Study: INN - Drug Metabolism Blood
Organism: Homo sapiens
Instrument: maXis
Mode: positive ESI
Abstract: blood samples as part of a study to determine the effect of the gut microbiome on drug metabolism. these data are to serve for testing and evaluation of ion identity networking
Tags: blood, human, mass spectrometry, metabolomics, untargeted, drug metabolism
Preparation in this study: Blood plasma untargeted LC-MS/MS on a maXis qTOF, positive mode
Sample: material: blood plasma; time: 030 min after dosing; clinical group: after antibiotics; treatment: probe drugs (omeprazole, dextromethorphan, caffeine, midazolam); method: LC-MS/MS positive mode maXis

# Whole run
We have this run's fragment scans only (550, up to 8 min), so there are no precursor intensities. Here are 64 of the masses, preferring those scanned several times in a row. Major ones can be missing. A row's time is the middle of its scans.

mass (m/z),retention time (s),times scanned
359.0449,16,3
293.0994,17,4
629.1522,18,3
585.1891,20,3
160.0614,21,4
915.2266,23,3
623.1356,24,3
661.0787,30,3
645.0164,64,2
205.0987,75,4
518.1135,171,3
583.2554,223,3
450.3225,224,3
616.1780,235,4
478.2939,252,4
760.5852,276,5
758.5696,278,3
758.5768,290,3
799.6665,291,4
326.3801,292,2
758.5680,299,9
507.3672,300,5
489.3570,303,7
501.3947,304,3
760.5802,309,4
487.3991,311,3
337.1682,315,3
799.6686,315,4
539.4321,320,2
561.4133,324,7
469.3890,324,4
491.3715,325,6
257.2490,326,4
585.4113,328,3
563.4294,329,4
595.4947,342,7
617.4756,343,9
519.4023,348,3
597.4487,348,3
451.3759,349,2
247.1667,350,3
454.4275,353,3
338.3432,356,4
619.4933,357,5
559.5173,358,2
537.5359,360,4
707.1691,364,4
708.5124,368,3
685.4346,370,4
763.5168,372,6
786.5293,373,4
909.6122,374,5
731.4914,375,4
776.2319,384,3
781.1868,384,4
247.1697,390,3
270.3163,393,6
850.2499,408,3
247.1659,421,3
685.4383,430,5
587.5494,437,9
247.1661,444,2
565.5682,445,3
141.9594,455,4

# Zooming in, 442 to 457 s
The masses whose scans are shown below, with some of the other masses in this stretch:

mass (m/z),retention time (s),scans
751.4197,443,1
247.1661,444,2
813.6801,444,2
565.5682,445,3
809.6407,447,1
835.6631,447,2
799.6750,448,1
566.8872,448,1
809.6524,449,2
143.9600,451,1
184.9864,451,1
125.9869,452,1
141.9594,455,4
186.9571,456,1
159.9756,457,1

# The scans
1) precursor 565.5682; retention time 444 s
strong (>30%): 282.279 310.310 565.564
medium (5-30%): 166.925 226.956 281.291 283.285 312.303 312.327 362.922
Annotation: Tentatively N-[2-(hexadecanoylamino)ethyl]octadecanamide, CCCCCCCCCCCCCCCCCC(=O)NCCNC(=O)CCCCCCCCCCCCCCC or a related isomer (C36H72N2O2, [M+H]+). A better scan would help confirm this.
Peaks:
282.279 C18H36NO+
310.310 C20H40NO+
312.327 C20H42NO+
565.564 precursor

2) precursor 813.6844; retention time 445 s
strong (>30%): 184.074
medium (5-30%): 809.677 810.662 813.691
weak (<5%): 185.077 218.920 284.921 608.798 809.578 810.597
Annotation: SM 42:2;O2, C47H93N2O6P, [M+H]+; sphingomyelin by its class-specific fragments. Only the total of carbons and double bonds is known.

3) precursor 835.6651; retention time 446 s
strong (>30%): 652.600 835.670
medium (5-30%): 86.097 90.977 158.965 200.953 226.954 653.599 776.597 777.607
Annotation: Elutes with scan 2, and the two masses fit one molecule, C47H93N2O6P, as [M+H]+ there and [M+Na]+ here. That would make the ion C47H93N2NaO6P+.

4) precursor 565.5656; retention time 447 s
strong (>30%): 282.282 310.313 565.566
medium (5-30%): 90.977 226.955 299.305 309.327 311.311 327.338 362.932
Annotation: Ion formula probably C36H73N2O2+.
Ranked candidates for C36H72N2O2 [M+H]+:
N-[2-(hexadecanoylamino)ethyl]octadecanamide, CCCCCCCCCCCCCCCCCC(=O)NCCNC(=O)CCCCCCCCCCCCCCC 0.21
N-[4-(hexadecanoylamino)butyl]hexadecanamide, CCCCCCCCCCCCCCCC(=O)NCCCCNC(=O)CCCCCCCCCCCCCCC 0.07
other 0.72
Peaks:
282.282 C18H36NO+
299.305 C18H39N2O+
309.327 C20H41N2+
310.313 C20H40NO+
327.338 C20H43N2O+
565.566 precursor

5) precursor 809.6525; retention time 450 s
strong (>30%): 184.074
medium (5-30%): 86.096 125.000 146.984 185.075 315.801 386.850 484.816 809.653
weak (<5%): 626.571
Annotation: Probably SM 42:4;O2, C47H89N2O6P, as [M+H]+.
Peaks:
86.096 C5H12N+
146.984 C4H4O4P+
809.653 precursor

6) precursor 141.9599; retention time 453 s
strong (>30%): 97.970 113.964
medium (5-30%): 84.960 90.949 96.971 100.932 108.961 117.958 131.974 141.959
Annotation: Reads as inorganic or metal-containing ion.

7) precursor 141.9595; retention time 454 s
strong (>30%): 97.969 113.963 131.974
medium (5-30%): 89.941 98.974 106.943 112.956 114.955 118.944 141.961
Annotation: Reads as inorganic or metal-containing ion.

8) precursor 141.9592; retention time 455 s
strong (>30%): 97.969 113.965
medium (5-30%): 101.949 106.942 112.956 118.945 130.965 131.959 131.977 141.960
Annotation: Reads as inorganic or metal-containing ion.

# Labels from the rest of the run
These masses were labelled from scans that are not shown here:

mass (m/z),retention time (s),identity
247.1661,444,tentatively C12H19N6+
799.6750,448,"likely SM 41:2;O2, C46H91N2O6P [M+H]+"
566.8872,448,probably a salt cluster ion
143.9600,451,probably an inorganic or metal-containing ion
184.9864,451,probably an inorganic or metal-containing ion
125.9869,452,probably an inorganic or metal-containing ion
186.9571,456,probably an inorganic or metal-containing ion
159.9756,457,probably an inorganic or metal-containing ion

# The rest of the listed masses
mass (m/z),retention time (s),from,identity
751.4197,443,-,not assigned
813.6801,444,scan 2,"SM 42:2;O2, C47H93N2O6P [M+H]+"
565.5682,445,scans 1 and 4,"tentatively N-[2-(hexadecanoylamino)ethyl]octadecanamide or an isomer, C36H72N2O2 [M+H]+, usually a lab contaminant"
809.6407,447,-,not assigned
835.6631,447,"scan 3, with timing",probably [M+Na]+ of the molecule that gives 813.6801 (SM 42:2;O2)
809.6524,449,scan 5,"likely SM 42:4;O2, C47H89N2O6P [M+H]+"
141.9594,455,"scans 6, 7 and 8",probably an inorganic or metal-containing ion

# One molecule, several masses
- At 444 s, 2 masses probably come from one molecule, SM 42:2;O2 (C47H93N2O6P): 813.6801 [M+H]+ and 835.6631 [M+Na]+.